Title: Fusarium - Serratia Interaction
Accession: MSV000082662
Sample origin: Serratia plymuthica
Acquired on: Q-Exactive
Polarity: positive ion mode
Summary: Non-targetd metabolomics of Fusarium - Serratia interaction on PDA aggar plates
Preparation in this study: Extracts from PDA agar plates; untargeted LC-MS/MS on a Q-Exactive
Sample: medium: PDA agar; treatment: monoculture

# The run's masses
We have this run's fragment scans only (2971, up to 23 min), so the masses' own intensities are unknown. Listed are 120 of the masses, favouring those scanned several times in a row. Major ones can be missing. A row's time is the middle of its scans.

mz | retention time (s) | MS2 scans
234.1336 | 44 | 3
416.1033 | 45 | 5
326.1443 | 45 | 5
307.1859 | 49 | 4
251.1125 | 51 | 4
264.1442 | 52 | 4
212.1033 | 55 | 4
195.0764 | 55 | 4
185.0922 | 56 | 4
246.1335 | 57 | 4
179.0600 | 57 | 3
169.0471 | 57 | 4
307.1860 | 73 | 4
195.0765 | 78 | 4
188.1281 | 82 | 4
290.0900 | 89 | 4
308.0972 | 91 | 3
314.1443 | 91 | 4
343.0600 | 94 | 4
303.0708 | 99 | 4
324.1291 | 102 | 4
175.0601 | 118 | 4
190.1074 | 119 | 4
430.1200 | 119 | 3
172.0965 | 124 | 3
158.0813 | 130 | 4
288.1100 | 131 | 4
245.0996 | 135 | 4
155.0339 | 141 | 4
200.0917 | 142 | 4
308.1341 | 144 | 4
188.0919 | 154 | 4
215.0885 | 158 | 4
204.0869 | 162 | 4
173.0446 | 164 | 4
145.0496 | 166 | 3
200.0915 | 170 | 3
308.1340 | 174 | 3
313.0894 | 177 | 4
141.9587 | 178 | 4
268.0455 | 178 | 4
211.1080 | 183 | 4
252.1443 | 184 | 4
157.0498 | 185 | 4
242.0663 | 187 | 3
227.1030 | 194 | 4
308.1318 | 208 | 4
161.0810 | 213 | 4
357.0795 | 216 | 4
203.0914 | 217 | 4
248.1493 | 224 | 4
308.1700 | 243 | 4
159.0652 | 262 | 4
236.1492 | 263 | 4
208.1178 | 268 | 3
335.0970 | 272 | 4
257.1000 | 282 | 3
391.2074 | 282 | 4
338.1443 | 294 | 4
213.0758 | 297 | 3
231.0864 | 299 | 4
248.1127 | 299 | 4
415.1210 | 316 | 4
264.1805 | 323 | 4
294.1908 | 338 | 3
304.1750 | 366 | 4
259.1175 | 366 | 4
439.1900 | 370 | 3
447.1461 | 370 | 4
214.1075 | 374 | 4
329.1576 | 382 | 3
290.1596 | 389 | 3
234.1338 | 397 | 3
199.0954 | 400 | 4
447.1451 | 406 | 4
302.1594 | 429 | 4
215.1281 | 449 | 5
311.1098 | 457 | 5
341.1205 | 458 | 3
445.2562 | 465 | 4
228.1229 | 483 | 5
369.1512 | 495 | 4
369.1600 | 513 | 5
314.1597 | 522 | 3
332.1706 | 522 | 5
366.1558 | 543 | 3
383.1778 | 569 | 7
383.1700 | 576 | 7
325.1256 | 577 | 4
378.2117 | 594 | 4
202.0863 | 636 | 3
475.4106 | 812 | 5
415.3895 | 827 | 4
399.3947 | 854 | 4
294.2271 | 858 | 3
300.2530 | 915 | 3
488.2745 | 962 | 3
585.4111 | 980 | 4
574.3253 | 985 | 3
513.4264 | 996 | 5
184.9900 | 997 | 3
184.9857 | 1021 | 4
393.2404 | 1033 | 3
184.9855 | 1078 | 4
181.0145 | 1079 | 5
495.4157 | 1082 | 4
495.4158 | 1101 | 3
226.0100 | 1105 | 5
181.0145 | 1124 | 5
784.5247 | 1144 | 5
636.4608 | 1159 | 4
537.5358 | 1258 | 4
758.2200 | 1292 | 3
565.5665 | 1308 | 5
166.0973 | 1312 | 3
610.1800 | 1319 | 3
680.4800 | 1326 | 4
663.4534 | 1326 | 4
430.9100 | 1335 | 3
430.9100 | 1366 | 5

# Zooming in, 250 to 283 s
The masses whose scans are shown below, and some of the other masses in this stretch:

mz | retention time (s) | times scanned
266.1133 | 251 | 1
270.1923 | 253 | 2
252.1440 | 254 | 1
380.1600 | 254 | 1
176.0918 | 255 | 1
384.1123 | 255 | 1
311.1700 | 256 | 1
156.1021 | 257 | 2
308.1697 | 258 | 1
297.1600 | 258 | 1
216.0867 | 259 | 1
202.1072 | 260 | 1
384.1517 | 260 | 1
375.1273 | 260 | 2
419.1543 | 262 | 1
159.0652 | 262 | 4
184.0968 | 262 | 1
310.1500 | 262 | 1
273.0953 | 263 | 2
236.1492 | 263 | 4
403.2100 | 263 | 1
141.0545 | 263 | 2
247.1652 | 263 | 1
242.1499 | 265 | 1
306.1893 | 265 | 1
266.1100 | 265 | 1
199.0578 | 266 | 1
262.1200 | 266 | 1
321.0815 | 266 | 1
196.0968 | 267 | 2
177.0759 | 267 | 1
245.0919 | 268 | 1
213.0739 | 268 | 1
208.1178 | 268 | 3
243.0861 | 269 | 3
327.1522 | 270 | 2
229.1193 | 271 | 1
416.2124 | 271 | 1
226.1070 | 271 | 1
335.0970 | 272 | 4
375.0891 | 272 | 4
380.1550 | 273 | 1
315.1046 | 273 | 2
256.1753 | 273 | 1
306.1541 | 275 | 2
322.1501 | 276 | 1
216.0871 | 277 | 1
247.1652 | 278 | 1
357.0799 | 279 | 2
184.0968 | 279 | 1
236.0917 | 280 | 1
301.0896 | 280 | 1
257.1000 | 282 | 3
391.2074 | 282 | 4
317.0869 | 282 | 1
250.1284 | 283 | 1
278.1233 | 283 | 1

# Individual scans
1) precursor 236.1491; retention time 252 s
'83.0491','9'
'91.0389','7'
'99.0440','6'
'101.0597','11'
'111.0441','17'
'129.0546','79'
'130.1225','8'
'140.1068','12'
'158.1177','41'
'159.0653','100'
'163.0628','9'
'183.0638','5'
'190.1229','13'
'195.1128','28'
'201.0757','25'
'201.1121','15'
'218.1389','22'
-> Composition C10H22NO5+; not identified further.
Fragment ions:
83.0491 C5H7O+
91.0389 C3H7O3+ (C7H15NO2 lost)
99.0440 C5H7O2+
101.0597 C5H9O2+ (C5H13NO3 lost)
111.0441 C6H7O2+
129.0546 C6H9O3+
158.1177 C8H16NO2+ (C2H6O3 lost)
159.0653 C7H11O4+
201.1121 C10H17O4+ (H2O + NH3 lost)
218.1389 C10H20NO4+ (H2O lost)

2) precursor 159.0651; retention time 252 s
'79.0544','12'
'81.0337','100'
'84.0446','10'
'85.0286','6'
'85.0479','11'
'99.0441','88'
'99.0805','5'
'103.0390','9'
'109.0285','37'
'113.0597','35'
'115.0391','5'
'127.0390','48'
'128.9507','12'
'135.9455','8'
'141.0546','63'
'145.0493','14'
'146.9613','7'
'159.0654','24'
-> Composition C7H11O4+; not identified further.
Fragment ions:
79.0544 C6H7+ (CH4O4 lost)
81.0337 C5H5O+ (C2H6O3 lost)
85.0286 C4H5O2+ (C3H6O2 lost)
99.0441 C5H7O2+ (C2H4O2 lost)
103.0390 C4H7O3+ (C3H4O lost)
109.0285 C6H5O2+
113.0597 C6H9O2+ (CH2O2 lost)
115.0391 C5H7O3+ (C2H4O lost)
127.0390 C6H7O3+ (CH4O lost)
141.0546 C7H9O3+ (H2O lost)
145.0493 C6H9O4+ (CH2 lost)
159.0654 precursor

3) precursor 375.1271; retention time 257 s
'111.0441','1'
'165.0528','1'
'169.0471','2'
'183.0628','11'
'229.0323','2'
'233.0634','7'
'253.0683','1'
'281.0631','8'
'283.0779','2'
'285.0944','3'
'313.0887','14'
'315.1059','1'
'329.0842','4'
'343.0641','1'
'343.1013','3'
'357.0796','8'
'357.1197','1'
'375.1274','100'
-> Neutral losses: CH4O to 343.1013, C2H6O to 329.0842. Low-mass fragments fit 111.0441 C6H7O2+. Candidate ion formulas, none certain: C14H24NaO10+ 0.39.

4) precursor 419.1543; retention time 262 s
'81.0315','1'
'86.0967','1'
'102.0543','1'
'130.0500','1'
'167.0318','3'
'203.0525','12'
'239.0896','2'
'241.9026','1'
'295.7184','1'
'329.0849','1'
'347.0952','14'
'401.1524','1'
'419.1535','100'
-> Neutral losses: C6H12O6 to 239.0896. Low-mass fragments fit 86.0967 C5H12N+.

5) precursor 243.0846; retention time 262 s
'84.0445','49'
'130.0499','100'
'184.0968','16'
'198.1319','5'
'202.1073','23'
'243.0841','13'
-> Low-mass fragments fit 84.0445 C4H6NO+. Often a marker: 84.0445 (glutamate or glutamine fragment); isomers are possible.

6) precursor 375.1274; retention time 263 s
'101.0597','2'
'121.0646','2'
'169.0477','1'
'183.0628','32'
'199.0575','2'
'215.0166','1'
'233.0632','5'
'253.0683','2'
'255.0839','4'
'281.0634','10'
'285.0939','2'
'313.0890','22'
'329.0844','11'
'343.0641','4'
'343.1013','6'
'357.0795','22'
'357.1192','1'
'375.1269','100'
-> Neutral losses: CH4O to 343.1013, C2H6O to 329.0844.

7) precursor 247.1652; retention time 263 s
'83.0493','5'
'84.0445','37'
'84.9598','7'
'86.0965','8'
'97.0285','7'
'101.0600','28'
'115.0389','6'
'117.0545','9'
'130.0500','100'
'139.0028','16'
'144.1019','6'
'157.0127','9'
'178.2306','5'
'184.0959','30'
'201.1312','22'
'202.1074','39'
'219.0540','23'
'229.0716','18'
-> Ion formula probably C11H23N2O4+. Class: Carboxylic acids and derivatives.
Fragment ions:
83.0493 C5H7O+ (C6H16N2O3 lost)
84.0445 C4H6NO+ (C7H17NO3 lost)
86.0965 C5H12N+ (C6H11NO4 lost)
97.0285 C5H5O2+
101.0600 C5H9O2+ (C6H14N2O2 lost)
115.0389 C5H7O3+ (C6H16N2O lost)
117.0545 C5H9O3+ (C6H14N2O lost)
130.0500 C5H8NO3+ (C6H15NO lost)
144.1019 C7H14NO2+ (C4H9NO2 lost)
184.0959 C9H14NO3+
202.1074 C9H16NO4+ (C2H7N lost)

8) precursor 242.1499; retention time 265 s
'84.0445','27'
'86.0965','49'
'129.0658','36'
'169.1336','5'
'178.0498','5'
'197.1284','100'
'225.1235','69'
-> [M+H]+ of C11H19N3O3; a weak lead is CC(C)CC1NC(=O)C(CCC(N)=O)NC1=O or something close to it.
Fragment ions:
84.0445 C4H6NO+ (C7H14N2O2 lost)
86.0965 C5H12N+ (C6H8N2O3 lost)
129.0658 C5H9N2O2+ (C6H11NO lost)
169.1336 C9H17N2O+ (C2H3NO2 lost)
197.1284 C10H17N2O2+ (CH3NO lost)
225.1235 C11H17N2O3+ (NH3 lost)

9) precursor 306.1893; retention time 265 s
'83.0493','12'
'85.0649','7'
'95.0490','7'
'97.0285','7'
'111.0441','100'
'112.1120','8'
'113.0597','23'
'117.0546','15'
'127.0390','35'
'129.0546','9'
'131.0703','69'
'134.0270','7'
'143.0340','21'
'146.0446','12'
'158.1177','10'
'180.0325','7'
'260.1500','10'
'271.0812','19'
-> Ion formula probably C12H29NNaO6+. This ion alone may not settle the call.
Fragment ions:
83.0493 C5H7O+
85.0649 C5H9O+
95.0490 C6H7O+
97.0285 C5H5O2+
111.0441 C6H7O2+
112.1120 C7H14N+
113.0597 C6H9O2+
117.0546 C5H9O3+
127.0390 C6H7O3+
129.0546 C6H9O3+
131.0703 C6H11O3+
158.1177 C8H16NO2+

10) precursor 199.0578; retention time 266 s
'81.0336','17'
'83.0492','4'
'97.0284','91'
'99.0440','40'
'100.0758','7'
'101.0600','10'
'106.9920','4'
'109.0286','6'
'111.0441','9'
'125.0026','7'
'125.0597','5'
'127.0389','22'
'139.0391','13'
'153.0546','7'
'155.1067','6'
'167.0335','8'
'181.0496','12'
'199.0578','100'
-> Ion C7H12NaO5+, likely [M+Na]+ of C7H12O5; structure open.
Fragment ions:
81.0336 C5H5O+
83.0492 C5H7O+ (C2H5NaO4 lost)
97.0284 C5H5O2+
99.0440 C5H7O2+ (C2H5NaO3 lost)
101.0600 C5H9O2+ (C2H3NaO3 lost)
109.0286 C6H5O2+
111.0441 C6H7O2+
125.0597 C7H9O2+
127.0389 C6H7O3+
139.0391 C7H7O3+
199.0578 precursor

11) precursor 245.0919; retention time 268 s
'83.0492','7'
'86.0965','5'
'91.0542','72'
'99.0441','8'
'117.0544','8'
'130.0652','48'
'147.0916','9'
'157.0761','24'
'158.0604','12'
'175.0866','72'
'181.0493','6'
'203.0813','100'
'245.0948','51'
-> Neutral losses: C2H2O to 203.0813. Candidate ion formulas, none certain: C13H13N2O3+ 0.69. The first would be C13H12N2O3 as [M+H]+. If C13H13N2O3+: assigned ions: 203.0813 C11H11N2O2+, 175.0866 C10H11N2O+, 158.0604 C10H8NO+, 157.0761 C10H9N2+, 147.0916 C9H11N2+, 130.0652 C9H8N+, 117.0544 C5H9O3+, 99.0441 C5H7O2+, 91.0542 C7H7+, 83.0492 C5H7O+.

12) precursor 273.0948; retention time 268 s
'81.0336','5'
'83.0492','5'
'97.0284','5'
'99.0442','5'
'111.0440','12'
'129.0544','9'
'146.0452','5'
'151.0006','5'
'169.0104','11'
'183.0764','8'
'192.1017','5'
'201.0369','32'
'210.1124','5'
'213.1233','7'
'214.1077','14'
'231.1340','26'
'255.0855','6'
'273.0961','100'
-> Ion formula probably C12H17O7+.

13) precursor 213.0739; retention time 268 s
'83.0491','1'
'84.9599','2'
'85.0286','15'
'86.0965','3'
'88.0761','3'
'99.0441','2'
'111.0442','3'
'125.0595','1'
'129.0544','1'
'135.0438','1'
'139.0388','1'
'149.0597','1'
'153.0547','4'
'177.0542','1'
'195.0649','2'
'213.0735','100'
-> Low-mass fragments fit 153.0547 C8H9O3+, 85.0286 C4H5O2+.

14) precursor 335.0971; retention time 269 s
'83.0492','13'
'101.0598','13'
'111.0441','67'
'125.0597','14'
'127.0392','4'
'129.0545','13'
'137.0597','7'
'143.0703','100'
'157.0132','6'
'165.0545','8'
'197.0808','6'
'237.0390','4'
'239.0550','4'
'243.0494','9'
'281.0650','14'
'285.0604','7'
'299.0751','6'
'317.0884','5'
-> Ion formula probably C13H19O10+.
Fragment ions:
83.0492 C5H7O+
101.0598 C5H9O2+
111.0441 C6H7O2+
125.0597 C7H9O2+
127.0392 C6H7O3+
129.0545 C6H9O3+
137.0597 C8H9O2+ (C5H10O8 lost)
143.0703 C7H11O3+ (C6H8O7 lost)
157.0132 C6H5O5+ (C7H14O5 lost)
165.0545 C9H9O3+ (C4H10O7 lost)
197.0808 C10H13O4+ (C3H6O6 lost)
237.0390 C11H9O6+
239.0550 C11H11O6+
243.0494 C10H11O7+ (C3H8O3 lost)
281.0650 C13H13O7+ (3 H2O lost)
285.0604 C12H13O8+
299.0751 C13H15O8+ (2 H2O lost)
317.0884 C13H17O9+ (H2O lost)

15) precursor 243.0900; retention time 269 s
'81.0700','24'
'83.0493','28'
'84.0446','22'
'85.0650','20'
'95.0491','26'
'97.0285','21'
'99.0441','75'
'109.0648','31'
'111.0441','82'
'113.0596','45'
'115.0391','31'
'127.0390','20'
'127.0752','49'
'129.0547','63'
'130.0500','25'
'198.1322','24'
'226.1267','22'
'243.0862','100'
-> Low-mass fragments fit 111.0441 C6H7O2+, 99.0441 C5H7O2+, 97.0285 C5H5O2+, 85.0650 C5H9O+, 84.0446 C4H6NO+, 83.0493 C5H7O+, 81.0700 C6H9+. Often a marker: 84.0446 (glutamate or glutamine fragment); isomers are possible.

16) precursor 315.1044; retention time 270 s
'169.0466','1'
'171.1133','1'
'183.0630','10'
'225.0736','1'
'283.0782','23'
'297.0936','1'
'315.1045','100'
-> Ion formula probably C12H20NaO8+.
Fragment ions:
169.0466 C6H10NaO4+ (C6H10O4 lost)
183.0630 C7H12NaO4+ (C5H8O4 lost)
225.0736 C9H14NaO5+ (C3H6O3 lost)
283.0782 C11H16NaO7+ (CH4O lost)
297.0936 C12H18NaO7+ (H2O lost)
315.1045 precursor

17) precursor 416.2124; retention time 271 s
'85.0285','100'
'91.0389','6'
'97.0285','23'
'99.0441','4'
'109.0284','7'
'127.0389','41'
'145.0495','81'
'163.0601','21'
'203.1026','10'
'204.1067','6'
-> [M+NH4]+ of C16H30O11; a weak lead is CCCCOC1OC(CO)C(OC2OC(CO)C(O)C(O)C2O)C(O)C1O or something close to it.
Structure candidates for C16H30O11 [M+NH4]+, most likely first:
CCCCOC1OC(CO)C(OC2OC(CO)C(O)C(O)C2O)C(O)C1O 0.34
not listed 0.66
Fragment ions:
85.0285 C4H5O2+
91.0389 C3H7O3+
97.0285 C5H5O2+
99.0441 C5H7O2+
109.0284 C6H5O2+
127.0389 C6H7O3+
145.0495 C6H9O4+
163.0601 C6H11O5+

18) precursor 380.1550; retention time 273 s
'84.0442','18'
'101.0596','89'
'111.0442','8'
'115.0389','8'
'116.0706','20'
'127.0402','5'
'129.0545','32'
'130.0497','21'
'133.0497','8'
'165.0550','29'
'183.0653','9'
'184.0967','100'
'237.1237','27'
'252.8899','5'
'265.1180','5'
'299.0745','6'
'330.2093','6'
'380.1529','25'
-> Low-mass fragments fit 130.0497 C5H8NO3+, 116.0706 C5H10NO2+, 115.0389 C5H7O3+, 111.0442 C6H7O2+, 84.0442 C4H6NO+. Often a marker: 84.0442 (glutamate or glutamine fragment); isomers are possible.

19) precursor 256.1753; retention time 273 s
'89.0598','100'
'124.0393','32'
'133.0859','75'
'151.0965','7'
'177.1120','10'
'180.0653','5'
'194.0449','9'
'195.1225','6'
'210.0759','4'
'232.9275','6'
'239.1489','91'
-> [M+NH4]+ of C10H22O6, probably pentaethylene glycol, OCCOCCOCCOCCOCCO.
Structure candidates for C10H22O6 [M+NH4]+, most likely first:
pentaethylene glycol, OCCOCCOCCOCCOCCO 0.89
not listed 0.11
Fragment ions:
89.0598 C4H9O2+ (piece *CCOCCO)
133.0859 C6H13O3+ (piece *CCOCCOCCO)
151.0965 C6H15O4+ (piece *OCCOCCOCCO)
177.1120 C8H17O4+ (piece *CCOCCOCCOCCO)
195.1225 C8H19O5+ (piece *OCCOCCOCCOCCO)
239.1489 C10H23O6+ (NH3 lost)

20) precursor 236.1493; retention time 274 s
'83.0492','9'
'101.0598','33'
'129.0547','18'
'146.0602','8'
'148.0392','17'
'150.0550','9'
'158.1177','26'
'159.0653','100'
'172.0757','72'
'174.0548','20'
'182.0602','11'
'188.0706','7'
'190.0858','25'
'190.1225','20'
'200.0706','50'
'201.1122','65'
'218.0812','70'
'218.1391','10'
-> Ion formula probably C10H22NO5+.

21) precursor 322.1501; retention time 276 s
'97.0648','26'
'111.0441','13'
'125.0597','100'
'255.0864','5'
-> Ion C13H24NO8+, likely [M+NH4]+ of C13H20O8; structure open.
Fragment ions:
97.0648 C6H9O+
111.0441 C6H7O2+
125.0597 C7H9O2+ (C6H15NO6 lost)
255.0864 C12H15O6+

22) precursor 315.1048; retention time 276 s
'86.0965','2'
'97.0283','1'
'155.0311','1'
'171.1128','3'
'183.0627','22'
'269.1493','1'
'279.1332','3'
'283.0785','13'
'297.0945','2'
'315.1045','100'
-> Ion formula probably C12H20NaO8+.
Fragment ions:
97.0283 C5H5O2+
155.0311 C5H8NaO4+ (C7H12O4 lost)
183.0627 C7H12NaO4+ (C5H8O4 lost)
283.0785 C11H16NaO7+ (CH4O lost)
297.0945 C12H18NaO7+ (H2O lost)
315.1045 precursor

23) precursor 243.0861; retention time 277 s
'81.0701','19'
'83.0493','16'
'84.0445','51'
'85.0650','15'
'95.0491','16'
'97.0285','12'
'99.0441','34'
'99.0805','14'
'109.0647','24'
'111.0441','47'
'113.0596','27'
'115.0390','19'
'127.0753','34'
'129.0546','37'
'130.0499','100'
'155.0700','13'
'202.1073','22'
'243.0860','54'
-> Composition C11H15O6+; not identified further. This scan alone may not settle the call.
Fragment ions:
81.0701 C6H9+ (C5H6O6 lost)
83.0493 C5H7O+ (C6H8O5 lost)
85.0650 C5H9O+ (C6H6O5 lost)
95.0491 C6H7O+ (C5H8O5 lost)
97.0285 C5H5O2+ (C6H10O4 lost)
99.0441 C5H7O2+ (C6H8O4 lost)
99.0805 C6H11O+ (C5H4O5 lost)
109.0647 C7H9O+ (C4H6O5 lost)
111.0441 C6H7O2+ (C5H8O4 lost)
113.0596 C6H9O2+ (C5H6O4 lost)
115.0390 C5H7O3+ (C6H8O3 lost)
127.0753 C7H11O2+ (C4H4O4 lost)
129.0546 C6H9O3+ (C5H6O3 lost)
155.0700 C8H11O3+ (C3H4O3 lost)
243.0860 precursor

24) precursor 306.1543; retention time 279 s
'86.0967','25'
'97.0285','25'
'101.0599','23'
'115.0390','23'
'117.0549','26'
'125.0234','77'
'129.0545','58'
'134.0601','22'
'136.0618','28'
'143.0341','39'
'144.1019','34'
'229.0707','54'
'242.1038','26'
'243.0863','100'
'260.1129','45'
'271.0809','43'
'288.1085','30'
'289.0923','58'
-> Ion formula probably C13H24NO7+.
Fragment ions:
97.0285 C5H5O2+
101.0599 C5H9O2+
115.0390 C5H7O3+ (C8H17NO4 lost)
117.0549 C5H9O3+ (C8H15NO4 lost)
125.0234 C6H5O3+
129.0545 C6H9O3+ (C7H15NO4 lost)
143.0341 C6H7O4+ (C7H17NO3 lost)
229.0707 C10H13O6+
243.0863 C11H15O6+
260.1129 C11H18NO6+ (C2H6O lost)

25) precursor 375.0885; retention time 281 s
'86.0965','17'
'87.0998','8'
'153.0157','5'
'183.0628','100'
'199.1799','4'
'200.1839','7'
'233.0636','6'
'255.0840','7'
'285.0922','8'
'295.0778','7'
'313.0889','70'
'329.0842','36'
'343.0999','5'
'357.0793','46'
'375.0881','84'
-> Neutral losses: H2O to 357.0793, CH2O2 to 329.0842. Low-mass fragments fit 86.0965 C5H12N+. Often a marker: 86.0965 (leucine or isoleucine immonium); isomers are possible.

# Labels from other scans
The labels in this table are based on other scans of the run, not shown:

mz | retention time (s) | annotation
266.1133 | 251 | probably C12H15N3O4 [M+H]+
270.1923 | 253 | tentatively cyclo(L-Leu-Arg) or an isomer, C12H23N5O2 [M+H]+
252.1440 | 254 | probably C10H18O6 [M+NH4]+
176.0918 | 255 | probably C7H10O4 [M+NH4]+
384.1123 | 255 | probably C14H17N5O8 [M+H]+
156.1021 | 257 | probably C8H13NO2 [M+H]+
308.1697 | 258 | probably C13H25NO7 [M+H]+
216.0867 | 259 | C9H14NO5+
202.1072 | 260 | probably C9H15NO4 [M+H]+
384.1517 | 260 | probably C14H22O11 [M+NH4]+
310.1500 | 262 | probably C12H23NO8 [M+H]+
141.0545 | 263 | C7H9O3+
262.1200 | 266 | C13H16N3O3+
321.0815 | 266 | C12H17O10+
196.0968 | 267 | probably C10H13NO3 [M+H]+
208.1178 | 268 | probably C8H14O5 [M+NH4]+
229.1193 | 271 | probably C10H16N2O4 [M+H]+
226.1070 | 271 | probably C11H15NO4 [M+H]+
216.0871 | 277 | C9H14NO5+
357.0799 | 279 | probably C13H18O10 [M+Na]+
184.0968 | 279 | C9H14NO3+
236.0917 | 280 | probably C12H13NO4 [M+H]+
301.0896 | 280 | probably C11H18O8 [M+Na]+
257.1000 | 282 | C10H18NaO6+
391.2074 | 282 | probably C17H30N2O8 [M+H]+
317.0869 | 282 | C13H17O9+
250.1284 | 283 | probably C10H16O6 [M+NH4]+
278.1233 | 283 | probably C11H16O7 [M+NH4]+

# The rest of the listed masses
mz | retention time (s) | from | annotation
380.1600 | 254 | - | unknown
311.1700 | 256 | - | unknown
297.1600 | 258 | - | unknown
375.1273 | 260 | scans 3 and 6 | unknown
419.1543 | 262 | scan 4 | unknown
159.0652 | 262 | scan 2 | C7H11O4+
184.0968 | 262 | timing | probably [M+H-H2O]+ of the molecule that gives 202.1072 (C9H15NO4)
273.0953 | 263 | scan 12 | tentatively C12H17O7+
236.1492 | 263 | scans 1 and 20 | C10H22NO5+
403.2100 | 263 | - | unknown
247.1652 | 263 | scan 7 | tentatively C11H23N2O4+
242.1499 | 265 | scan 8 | tentatively CC(C)CC1NC(=O)C(CCC(N)=O)NC1=O or an isomer, C11H19N3O3 [M+H]+
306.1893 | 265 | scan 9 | tentatively C12H29NNaO6+
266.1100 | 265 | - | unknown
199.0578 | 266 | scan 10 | probably C7H12O5 [M+Na]+
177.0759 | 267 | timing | probably [M+H]+ of the molecule that gives 199.0578 (C7H12O5)
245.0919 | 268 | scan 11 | unknown
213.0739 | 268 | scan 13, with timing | probably [M+Na]+ of the molecule that gives 208.1178 (C8H14O5)
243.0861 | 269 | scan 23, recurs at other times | probably C11H15O6+ (perhaps background, or a peak's tail)
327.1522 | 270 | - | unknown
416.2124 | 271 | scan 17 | tentatively CCCCOC1OC(CO)C(OC2OC(CO)C(O)C(O)C2O)C(O)C1O or an isomer, C16H30O11 [M+NH4]+
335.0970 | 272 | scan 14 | tentatively C13H19O10+
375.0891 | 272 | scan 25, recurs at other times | unknown (perhaps background, or a peak's tail)
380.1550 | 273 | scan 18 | unknown
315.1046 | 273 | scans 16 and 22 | tentatively C12H20NaO8+
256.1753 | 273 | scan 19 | likely pentaethylene glycol, C10H22O6 [M+NH4]+, usually a lab contaminant
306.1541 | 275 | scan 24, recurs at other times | tentatively C13H24NO7+ (perhaps background, or a peak's tail)
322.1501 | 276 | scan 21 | probably C13H20O8 [M+NH4]+
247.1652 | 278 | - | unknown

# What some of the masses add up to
- At 260 s, 2 masses probably come from one molecule, C9H15NO4: 202.1072 [M+H]+ and 184.0968 [M+H-H2O]+.
- At 266 s, 2 masses probably come from one molecule, C7H12O5: 199.0578 [M+Na]+ and 177.0759 [M+H]+.
- At 268 s, 2 masses probably come from one molecule, C8H14O5: 208.1178 [M+NH4]+ and 213.0739 [M+Na]+.